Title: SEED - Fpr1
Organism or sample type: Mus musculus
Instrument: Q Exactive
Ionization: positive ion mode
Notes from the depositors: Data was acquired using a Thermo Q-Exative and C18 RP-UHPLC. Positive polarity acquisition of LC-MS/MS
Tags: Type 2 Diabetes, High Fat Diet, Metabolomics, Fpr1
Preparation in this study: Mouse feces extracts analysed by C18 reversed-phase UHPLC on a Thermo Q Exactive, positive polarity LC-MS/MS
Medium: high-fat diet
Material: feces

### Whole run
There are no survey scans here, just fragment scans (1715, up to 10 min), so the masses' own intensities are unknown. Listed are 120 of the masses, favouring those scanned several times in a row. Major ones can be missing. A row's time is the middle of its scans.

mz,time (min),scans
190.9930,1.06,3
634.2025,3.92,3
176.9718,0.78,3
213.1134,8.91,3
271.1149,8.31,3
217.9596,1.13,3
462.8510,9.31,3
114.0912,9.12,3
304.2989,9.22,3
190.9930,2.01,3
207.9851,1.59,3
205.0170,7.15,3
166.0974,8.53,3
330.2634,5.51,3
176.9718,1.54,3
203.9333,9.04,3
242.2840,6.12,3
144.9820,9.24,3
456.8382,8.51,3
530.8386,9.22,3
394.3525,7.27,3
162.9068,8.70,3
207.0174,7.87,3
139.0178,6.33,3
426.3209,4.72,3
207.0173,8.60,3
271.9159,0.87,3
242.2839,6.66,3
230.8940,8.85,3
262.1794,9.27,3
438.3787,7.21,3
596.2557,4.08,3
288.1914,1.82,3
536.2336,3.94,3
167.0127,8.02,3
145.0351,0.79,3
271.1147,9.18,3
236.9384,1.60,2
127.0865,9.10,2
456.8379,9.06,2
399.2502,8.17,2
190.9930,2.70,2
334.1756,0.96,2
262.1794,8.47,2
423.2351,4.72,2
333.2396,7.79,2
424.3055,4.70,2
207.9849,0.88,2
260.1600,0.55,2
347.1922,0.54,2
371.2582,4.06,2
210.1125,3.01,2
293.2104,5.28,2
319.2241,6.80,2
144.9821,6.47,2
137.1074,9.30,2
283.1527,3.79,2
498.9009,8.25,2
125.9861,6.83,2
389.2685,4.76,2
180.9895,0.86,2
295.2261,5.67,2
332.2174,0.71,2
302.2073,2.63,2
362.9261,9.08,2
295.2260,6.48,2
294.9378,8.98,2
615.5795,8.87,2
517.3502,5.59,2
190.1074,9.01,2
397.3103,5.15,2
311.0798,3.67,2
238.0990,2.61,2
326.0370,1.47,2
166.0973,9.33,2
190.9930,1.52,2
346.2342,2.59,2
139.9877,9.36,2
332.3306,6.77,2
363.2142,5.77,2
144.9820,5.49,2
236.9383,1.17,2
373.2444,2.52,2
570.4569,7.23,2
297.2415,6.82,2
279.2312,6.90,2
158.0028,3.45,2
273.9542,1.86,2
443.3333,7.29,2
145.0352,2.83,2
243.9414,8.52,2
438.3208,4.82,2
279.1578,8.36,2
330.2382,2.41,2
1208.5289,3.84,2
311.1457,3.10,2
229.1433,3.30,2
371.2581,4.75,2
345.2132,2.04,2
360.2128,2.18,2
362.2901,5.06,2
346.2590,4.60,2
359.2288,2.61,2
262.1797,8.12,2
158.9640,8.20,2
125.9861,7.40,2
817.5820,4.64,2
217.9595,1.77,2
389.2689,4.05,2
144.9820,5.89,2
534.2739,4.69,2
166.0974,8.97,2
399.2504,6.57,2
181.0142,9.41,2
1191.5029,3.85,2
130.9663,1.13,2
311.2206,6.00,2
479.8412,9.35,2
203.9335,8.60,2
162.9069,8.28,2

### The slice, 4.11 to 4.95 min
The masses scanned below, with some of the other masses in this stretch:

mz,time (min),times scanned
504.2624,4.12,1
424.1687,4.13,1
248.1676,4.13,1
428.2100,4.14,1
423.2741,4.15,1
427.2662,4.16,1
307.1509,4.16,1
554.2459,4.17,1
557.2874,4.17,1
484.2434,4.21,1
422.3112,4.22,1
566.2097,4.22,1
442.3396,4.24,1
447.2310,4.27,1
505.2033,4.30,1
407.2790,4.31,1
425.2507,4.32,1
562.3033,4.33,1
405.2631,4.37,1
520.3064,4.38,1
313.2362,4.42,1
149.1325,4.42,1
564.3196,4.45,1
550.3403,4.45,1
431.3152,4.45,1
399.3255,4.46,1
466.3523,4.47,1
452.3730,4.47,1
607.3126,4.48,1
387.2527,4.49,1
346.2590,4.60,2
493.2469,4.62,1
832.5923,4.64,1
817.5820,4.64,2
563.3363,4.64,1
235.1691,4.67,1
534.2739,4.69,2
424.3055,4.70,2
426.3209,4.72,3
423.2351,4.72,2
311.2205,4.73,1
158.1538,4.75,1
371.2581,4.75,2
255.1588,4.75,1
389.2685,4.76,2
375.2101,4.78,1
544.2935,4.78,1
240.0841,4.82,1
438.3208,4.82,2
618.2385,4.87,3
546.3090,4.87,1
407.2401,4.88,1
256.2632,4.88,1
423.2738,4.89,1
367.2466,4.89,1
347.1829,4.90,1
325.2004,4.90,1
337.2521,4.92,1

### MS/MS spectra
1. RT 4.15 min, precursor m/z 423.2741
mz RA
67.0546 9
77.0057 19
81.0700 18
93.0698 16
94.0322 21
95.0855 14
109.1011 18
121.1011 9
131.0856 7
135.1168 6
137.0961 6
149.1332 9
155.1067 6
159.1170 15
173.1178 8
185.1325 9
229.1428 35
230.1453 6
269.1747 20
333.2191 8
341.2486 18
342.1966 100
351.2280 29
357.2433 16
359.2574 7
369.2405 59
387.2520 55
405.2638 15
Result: C24H39O6+; most likely C24H38O6 as [M+H]+. No structure assigned. (p = 0.89).
Assigned peaks:
67.0546 = C5H7+
81.0700 = C6H9+
93.0698 = C7H9+
95.0855 = C7H11+
109.1011 = C8H13+
121.1011 = C9H13+
131.0856 = C10H11+
135.1168 = C10H15+
137.0961 = C9H13O+
149.1332 = C11H17+
155.1067 = C9H15O2+
159.1170 = C12H15+
173.1178 = C9H17O3+
185.1325 = C14H17+
229.1428 = C12H21O4+
269.1747 = C15H25O4+
341.2486 = C23H33O2+
357.2433 = C23H33O3+
359.2574 = C23H35O3+ loss of CH2O2 + H2O
387.2520 = C24H35O4+ loss of 2 H2O
405.2638 = C24H37O5+ loss of H2O

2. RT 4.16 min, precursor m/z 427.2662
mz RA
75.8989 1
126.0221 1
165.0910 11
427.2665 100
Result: A weak lead: MG 18:1;O3, C21H40O7, [M+Na]+. This ion alone may not settle the call. (p = 0.51).
Assigned peaks:
165.0910 = C10H13O2+
427.2665 = C21H40NaO7+ (precursor)

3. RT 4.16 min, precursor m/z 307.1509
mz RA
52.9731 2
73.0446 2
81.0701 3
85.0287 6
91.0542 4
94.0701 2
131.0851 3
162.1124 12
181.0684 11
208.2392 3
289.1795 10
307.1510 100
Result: Small ions: 162.1124 C7H16NO3+, 131.0851 C10H11+, 91.0542 C7H7+, 85.0287 C4H5O2+, 81.0701 C6H9+. Often a marker: 91.0542 (benzyl or tropylium); isomers are possible. No confident formula. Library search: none.

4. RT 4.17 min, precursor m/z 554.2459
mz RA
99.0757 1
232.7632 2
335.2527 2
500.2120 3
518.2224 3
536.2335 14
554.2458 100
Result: Best ion formula, uncertain: C27H37N3NaO8+. This ion alone may not settle the call.

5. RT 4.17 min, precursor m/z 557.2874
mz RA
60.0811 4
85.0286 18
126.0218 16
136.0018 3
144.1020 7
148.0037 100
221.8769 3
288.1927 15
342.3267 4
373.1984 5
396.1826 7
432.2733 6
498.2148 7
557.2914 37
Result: C25H46N2NaO8S+; most likely C25H46N2O8S as [M+Na]+. No structure assigned. This ion alone may not settle the call. (p = 0.70).
Assigned peaks:
60.0811 = C3H10N+
85.0286 = C4H5O2+
126.0218 = C2H8NO3S+
144.1020 = C7H14NO2+
288.1927 = C16H27NNaO2+
396.1826 = C18H31NNaO5S+
432.2733 = C23H39NNaO5+
498.2148 = C22H37NNaO8S+ loss of C3H9N
557.2914 = C25H46N2NaO8S+ (precursor)

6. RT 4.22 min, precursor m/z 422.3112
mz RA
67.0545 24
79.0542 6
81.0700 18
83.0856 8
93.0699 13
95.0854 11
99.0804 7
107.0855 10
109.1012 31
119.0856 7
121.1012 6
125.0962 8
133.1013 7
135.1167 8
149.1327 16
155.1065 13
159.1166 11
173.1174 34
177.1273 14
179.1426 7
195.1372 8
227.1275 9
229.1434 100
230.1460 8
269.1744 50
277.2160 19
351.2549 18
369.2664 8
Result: Appears at about the same time as scan 2, and together they fit one molecule, C21H40O7, as [M+Na]+ there and [M+NH4]+ here. Likely the lipid MG 18:1;O3 (C21H40O7, [M+NH4]+). (p = 0.73).
Assigned peaks:
67.0545 = C5H7+
79.0542 = C6H7+
81.0700 = C6H9+
83.0856 = C6H11+
93.0699 = C7H9+
95.0854 = C7H11+
99.0804 = C6H11O+
107.0855 = C8H11+
109.1012 = C8H13+
119.0856 = C9H11+
121.1012 = C9H13+
125.0962 = C8H13O+
133.1013 = C10H13+
135.1167 = C10H15+
149.1327 = C11H17+
155.1065 = C9H15O2+
159.1166 = C12H15+
173.1174 = C9H17O3+
177.1273 = C12H17O+
179.1426 = C12H19O+
195.1372 = C12H19O2+
227.1275 = C12H19O4+
229.1434 = C12H21O4+
277.2160 = C18H29O2+

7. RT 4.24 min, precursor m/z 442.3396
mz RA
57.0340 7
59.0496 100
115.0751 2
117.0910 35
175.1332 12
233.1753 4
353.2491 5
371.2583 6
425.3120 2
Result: [M+NH4]+ of C21H44O8, probably PPG (7), CC(O)COC(C)COC(C)COC(C)COC(C)COC(C)COC(C)CO. (p = 0.86).
Chance of each structure for C21H44O8 [M+NH4]+:
PPG (7), CC(O)COC(C)COC(C)COC(C)COC(C)COC(C)COC(C)CO, p=0.86
CC(O)COCC(C)OCC(C)OCC(C)OCC(C)OCC(C)OCC(C)O, p=0.03
not listed, p=0.11
Assigned peaks:
57.0340 = C3H5O+
59.0496 = C3H7O+
117.0910 = C6H13O2+
175.1332 = C9H19O3+
233.1753 = C12H25O4+

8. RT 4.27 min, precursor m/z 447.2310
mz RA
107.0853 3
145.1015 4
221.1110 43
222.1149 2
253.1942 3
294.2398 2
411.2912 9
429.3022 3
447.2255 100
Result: Small ions: 145.1015 C11H13+, 107.0853 C8H11+. Candidate ion formulas, none certain: C24H35N2O4S+, score 0.45. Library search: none.

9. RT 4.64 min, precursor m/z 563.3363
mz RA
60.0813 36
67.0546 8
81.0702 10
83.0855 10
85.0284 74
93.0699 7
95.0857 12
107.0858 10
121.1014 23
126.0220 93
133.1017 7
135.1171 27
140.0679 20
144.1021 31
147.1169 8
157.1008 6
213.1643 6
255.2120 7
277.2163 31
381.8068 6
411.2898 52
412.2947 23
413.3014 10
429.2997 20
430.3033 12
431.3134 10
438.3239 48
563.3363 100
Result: C27H51N2O8S+; most likely C27H50N2O8S as [M+H]+. No structure assigned. (p = 0.90).
Chance of each structure for C27H50N2O8S [M+H]+:
C[N+](C)(C)CC(CC(=O)[O-])OC(=O)CCCCCCCC=CCCCCCCCC(=O)NCCS(=O)(=O)O (in silico), p=0.19
not listed, p=0.81
Assigned peaks:
60.0813 = C3H10N+
67.0546 = C5H7+
81.0702 = C6H9+
83.0855 = C6H11+
85.0284 = C4H5O2+
93.0699 = C7H9+
95.0857 = C7H11+
107.0858 = C8H11+
121.1014 = C9H13+
126.0220 = C2H8NO3S+
133.1017 = C10H13+
135.1171 = C10H15+
144.1021 = C7H14NO2+
147.1169 = C11H15+
157.1008 = C12H13+
213.1643 = C16H21+
277.2163 = C18H29O2+
411.2898 = C19H43N2O5S+
413.3014 = C22H41N2O5+
431.3134 = C22H43N2O6+
438.3239 = C22H48NO5S+
563.3363 = C27H51N2O8S+ (precursor)

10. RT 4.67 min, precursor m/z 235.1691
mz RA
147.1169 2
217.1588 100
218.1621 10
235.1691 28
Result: Tentatively Valerenic acid, CC(=CC1CCC(C)C2CCC(C)=C12)C(=O)O or a related isomer (C15H22O2, [M+H]+). (p = 0.58).
Chance of each structure for C15H22O2 [M+H]+:
Valerenic acid, CC(=CC1CCC(C)C2CCC(C)=C12)C(=O)O, p=0.24
not listed, p=0.76
Assigned peaks:
217.1588 = C15H21O+ loss of H2O
235.1691 = C15H23O2+ (precursor)

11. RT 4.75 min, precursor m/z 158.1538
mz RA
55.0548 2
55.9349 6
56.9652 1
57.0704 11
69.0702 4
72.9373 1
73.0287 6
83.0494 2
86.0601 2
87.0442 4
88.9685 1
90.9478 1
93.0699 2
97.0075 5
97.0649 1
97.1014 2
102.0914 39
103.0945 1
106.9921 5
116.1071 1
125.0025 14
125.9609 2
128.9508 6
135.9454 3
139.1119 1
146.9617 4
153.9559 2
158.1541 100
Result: C9H20NO+; most likely C9H19NO as [M+H]+. No structure assigned.

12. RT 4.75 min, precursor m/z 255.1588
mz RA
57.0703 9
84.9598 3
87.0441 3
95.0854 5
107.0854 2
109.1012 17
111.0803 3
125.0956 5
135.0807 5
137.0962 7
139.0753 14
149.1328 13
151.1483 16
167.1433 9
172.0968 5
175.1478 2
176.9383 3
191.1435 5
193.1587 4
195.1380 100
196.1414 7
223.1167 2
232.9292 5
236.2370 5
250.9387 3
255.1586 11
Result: C14H23O4+; most likely C14H22O4 as [M+H]+. No structure assigned. (p = 0.90).
Assigned peaks:
57.0703 = C4H9+
95.0854 = C7H11+
109.1012 = C8H13+
125.0956 = C8H13O+
135.0807 = C9H11O+
137.0962 = C9H13O+
139.0753 = C8H11O2+
149.1328 = C11H17+
151.1483 = C11H19+
167.1433 = C11H19O+ loss of C3H4O3
191.1435 = C13H19O+ loss of CH2O2 + H2O
193.1587 = C13H21O+ loss of CH2O3
195.1380 = C12H19O2+ loss of C2H4O2
255.1586 = C14H23O4+ (precursor)

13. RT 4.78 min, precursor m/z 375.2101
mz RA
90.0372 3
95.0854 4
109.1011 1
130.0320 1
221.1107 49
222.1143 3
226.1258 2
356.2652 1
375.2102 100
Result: Candidate ion formulas, none certain: C21H31N2O2S+, score 0.83. The first would be C21H30N2O2S as [M+H]+. If C21H31N2O2S+: fragments: 221.1107 C12H17N2S+, 95.0854 C7H11+, 90.0372 C3H8NS+. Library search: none.

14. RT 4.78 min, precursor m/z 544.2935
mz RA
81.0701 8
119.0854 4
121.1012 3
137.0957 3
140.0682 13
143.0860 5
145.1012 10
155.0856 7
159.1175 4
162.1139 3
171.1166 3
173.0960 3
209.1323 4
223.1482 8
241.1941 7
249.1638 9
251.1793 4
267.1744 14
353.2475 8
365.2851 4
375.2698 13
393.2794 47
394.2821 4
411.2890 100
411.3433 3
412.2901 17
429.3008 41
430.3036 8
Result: C27H46NO8S+; most likely C27H42O8S as [M+NH4]+. No structure assigned.

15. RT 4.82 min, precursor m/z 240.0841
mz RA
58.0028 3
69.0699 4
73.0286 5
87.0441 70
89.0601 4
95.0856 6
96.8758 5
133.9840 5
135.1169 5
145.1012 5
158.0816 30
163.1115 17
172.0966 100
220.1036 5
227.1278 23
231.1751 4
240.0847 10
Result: Best ion formula, uncertain: C9H15NNaO5+. This ion alone may not settle the call. (p = 0.83).
Assigned peaks:
73.0286 = C3H5O2+
87.0441 = C4H7O2+
95.0856 = C7H11+
158.0816 = C7H12NO3+ loss of C2H3NaO2
172.0966 = C8H14NO3+ loss of CHNaO2
240.0847 = C9H15NNaO5+ (precursor)

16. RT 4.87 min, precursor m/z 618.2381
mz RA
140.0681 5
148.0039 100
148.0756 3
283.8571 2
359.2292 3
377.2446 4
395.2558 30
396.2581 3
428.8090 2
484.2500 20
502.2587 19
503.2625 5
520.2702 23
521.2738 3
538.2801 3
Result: Tentatively 3-Sulfocholyltaurine, CC(CCC(=O)NCCS(=O)(=O)O)C1CCC2C3C(O)CC4CC(OS(=O)(=O)O)CCC4(C)C3CC(O)C12C or a related isomer (C26H45NO10S2, [M+Na]+). (p = 0.52). Class: Steroids and steroid derivatives.
Chance of each structure for C26H45NO10S2 [M+Na]+:
3-Sulfocholyltaurine, CC(CCC(=O)NCCS(=O)(=O)O)C1CCC2C3C(O)CC4CC(OS(=O)(=O)O)CCC4(C)C3CC(O)C12C, p=0.14
CC(CCC(=O)NCCS(=O)(=O)O)C1CCC2C3C(OS(=O)(=O)O)CC4CC(O)CCC4(C)C3CC(O)C12C, p=0.09
CC(CCC(=O)NCCS(=O)(=O)O)C1CCC2C3C(OS(=O)(=O)O)C(O)C4CC(O)CCC4(C)C3CCC12C, p=0.07
not listed, p=0.70
Assigned peaks:
140.0681 = C5H11NNaO2+
148.0039 = C2H7NNaO3S+
484.2500 = C22H39NNaO9+
520.2702 = C26H43NNaO6S+ loss of H2O4S

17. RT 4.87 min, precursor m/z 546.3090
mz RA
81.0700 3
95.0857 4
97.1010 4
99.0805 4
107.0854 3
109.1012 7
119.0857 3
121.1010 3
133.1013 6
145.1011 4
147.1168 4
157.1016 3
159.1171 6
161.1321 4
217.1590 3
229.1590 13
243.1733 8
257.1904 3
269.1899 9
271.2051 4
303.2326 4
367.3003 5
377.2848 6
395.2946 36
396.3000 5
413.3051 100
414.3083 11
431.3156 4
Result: Best ion formula, uncertain: C27H48NO8S+.

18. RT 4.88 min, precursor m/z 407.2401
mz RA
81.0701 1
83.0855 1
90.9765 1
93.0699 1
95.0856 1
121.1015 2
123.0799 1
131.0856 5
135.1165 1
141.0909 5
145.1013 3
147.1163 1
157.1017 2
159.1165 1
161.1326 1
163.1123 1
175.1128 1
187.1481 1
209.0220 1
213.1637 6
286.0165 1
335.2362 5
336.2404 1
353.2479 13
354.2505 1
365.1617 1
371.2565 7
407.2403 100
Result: Best ion formula, uncertain: C21H36NaO6+. This spectrum alone may not be enough to confirm it.

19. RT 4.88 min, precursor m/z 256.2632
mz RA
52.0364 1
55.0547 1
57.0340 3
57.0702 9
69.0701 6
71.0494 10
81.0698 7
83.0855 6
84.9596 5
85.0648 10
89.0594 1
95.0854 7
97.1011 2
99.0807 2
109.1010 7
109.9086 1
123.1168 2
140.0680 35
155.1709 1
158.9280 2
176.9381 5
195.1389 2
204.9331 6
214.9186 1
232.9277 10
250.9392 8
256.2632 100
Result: Best ion formula, uncertain: C16H34NO+. May be an in-source fragment.

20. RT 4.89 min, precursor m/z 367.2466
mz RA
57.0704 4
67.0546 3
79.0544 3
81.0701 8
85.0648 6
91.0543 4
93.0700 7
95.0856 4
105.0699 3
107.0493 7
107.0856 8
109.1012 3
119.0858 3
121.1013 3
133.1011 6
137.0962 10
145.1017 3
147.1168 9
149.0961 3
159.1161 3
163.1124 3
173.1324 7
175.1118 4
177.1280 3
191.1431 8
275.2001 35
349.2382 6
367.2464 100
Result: A weak lead: MG 18:4;O, C21H34O5, [M+H]+. (p = 0.67).
Assigned peaks:
57.0704 = C4H9+
67.0546 = C5H7+
79.0544 = C6H7+
81.0701 = C6H9+
85.0648 = C5H9O+
91.0543 = C7H7+
93.0700 = C7H9+
95.0856 = C7H11+
105.0699 = C8H9+
107.0493 = C7H7O+
107.0856 = C8H11+
109.1012 = C8H13+
119.0858 = C9H11+
121.1013 = C9H13+
133.1011 = C10H13+
137.0962 = C9H13O+
145.1017 = C11H13+
147.1168 = C11H15+
149.0961 = C10H13O+
159.1161 = C12H15+
163.1124 = C11H15O+
173.1324 = C13H17+
175.1118 = C12H15O+
177.1280 = C12H17O+
191.1431 = C13H19O+
275.2001 = C18H27O2+ loss of C3H8O3
349.2382 = C21H33O4+ loss of H2O
367.2464 = C21H35O5+ (precursor)

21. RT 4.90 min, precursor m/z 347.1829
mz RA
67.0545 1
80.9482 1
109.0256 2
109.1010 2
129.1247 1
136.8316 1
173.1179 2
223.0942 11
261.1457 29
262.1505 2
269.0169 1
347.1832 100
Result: C18H28NaO5+; most likely C18H28O5 as [M+Na]+. No structure assigned. (p = 0.84).
Assigned peaks:
67.0545 = C5H7+
109.0256 = C4H6NaO2+
109.1010 = C8H13+
173.1179 = C9H17O3+
223.0942 = C10H16NaO4+
261.1457 = C14H22NaO3+ loss of C4H6O2
347.1832 = C18H28NaO5+ (precursor)

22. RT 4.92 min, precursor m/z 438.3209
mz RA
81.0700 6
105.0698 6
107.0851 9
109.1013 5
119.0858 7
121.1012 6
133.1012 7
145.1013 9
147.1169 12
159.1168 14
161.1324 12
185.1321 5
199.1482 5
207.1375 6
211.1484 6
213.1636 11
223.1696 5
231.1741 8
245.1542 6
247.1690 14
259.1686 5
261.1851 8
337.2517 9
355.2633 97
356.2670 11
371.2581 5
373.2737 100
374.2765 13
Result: Best ion formula, uncertain: C25H44NO5+. (p = 0.59).
Assigned peaks:
81.0700 = C6H9+
105.0698 = C8H9+
107.0851 = C8H11+
109.1013 = C8H13+
119.0858 = C9H11+
121.1012 = C9H13+
133.1012 = C10H13+
145.1013 = C11H13+
147.1169 = C11H15+
159.1168 = C12H15+
161.1324 = C12H17+
185.1321 = C14H17+
199.1482 = C15H19+
207.1375 = C13H19O2+
211.1484 = C16H19+
213.1636 = C16H21+
223.1696 = C14H23O2+
231.1741 = C16H23O+
247.1690 = C16H23O2+
261.1851 = C17H25O2+
337.2517 = C24H33O+
355.2633 = C24H35O2+
371.2581 = C24H35O3+
373.2737 = C24H37O3+

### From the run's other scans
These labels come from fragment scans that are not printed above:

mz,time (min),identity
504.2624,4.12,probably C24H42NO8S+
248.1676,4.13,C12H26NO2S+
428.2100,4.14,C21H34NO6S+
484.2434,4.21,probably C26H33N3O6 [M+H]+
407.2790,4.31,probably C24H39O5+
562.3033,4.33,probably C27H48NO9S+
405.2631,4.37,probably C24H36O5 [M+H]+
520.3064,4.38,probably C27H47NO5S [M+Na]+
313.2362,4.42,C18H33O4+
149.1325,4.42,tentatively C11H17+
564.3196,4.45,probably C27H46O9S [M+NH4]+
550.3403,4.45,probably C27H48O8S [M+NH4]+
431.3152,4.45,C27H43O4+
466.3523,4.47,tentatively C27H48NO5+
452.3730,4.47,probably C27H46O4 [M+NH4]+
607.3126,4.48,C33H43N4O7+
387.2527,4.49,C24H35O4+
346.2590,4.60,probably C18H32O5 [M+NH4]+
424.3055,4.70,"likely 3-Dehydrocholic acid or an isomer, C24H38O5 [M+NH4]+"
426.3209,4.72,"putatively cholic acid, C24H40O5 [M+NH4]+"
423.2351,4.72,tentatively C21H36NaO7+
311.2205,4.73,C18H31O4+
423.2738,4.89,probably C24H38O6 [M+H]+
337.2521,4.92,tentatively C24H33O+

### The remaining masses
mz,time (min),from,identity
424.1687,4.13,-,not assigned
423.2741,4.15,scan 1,probably C24H38O6 [M+H]+
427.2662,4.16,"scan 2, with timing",probably [M+Na]+ of the molecule that gives 422.3112 (likely MG 18:1;O3)
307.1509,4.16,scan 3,not assigned
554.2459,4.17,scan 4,tentatively C27H37N3NaO8+
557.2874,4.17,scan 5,probably C25H46N2O8S [M+Na]+
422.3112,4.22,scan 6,"likely MG 18:1;O3, C21H40O7 [M+NH4]+"
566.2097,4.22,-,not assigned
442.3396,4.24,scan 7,"likely PPG (7), C21H44O8 [M+NH4]+, usually a lab contaminant"
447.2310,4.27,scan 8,not assigned
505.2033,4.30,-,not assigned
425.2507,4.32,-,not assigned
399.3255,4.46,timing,probably [M+H-2H2O]+ of the molecule that gives 452.3730 (C27H46O4)
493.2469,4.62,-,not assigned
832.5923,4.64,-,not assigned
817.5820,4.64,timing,probably [2M+H]+ of the molecule that gives 426.3209 (putatively cholic acid)
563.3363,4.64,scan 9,probably C27H50N2O8S [M+H]+
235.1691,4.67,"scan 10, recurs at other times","tentatively Valerenic acid or an isomer, C15H22O2 [M+H]+ (perhaps background, or a peak's tail)"
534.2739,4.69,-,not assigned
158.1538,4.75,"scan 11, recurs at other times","probably C9H19NO [M+H]+ (perhaps background, or a peak's tail)"
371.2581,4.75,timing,probably [M+H-2H2O]+ of the molecule that gives 424.3055 (likely 3-Dehydrocholic acid or an isomer)
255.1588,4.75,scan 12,probably C14H22O4 [M+H]+
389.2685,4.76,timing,probably [M+H-H2O]+ of the molecule that gives 424.3055 (likely 3-Dehydrocholic acid or an isomer)
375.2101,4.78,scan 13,not assigned
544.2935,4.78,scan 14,probably C27H42O8S [M+NH4]+
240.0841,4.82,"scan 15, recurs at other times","tentatively C9H15NNaO5+ (perhaps background, or a peak's tail)"
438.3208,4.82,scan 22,tentatively C25H44NO5+
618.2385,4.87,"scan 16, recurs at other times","tentatively 3-Sulfocholyltaurine or an isomer, C26H45NO10S2 [M+Na]+ (perhaps background, or a peak's tail)"
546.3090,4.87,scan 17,tentatively C27H48NO8S+
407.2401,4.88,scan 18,tentatively C21H36NaO6+
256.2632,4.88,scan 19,tentatively C16H34NO+
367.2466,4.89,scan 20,"tentatively MG 18:4;O, C21H34O5 [M+H]+"
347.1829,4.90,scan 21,probably C18H28O5 [M+Na]+
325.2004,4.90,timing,probably [M+H]+ of the molecule that gives 347.1829 (C18H28O5)

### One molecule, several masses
- At 4.22 min, 2 masses probably come from one molecule, likely MG 18:1;O3 (C21H40O7): 422.3112 [M+NH4]+ and 427.2662 [M+Na]+.
- At 4.47 min, 2 masses probably come from one molecule, C27H46O4: 452.3730 [M+NH4]+ and 399.3255 [M+H-2H2O]+.
- At 4.70 min, 3 masses probably come from one molecule, likely 3-Dehydrocholic acid or an isomer (C24H38O5): 424.3055 [M+NH4]+, 389.2685 [M+H-H2O]+ and 371.2581 [M+H-2H2O]+.
- At 4.72 min, 2 masses probably come from one molecule, putatively cholic acid (C24H40O5): 426.3209 [M+NH4]+ and 817.5820 [2M+H]+.
- At 4.90 min, 2 masses probably come from one molecule, C18H28O5: 347.1829 [M+Na]+ and 325.2004 [M+H]+.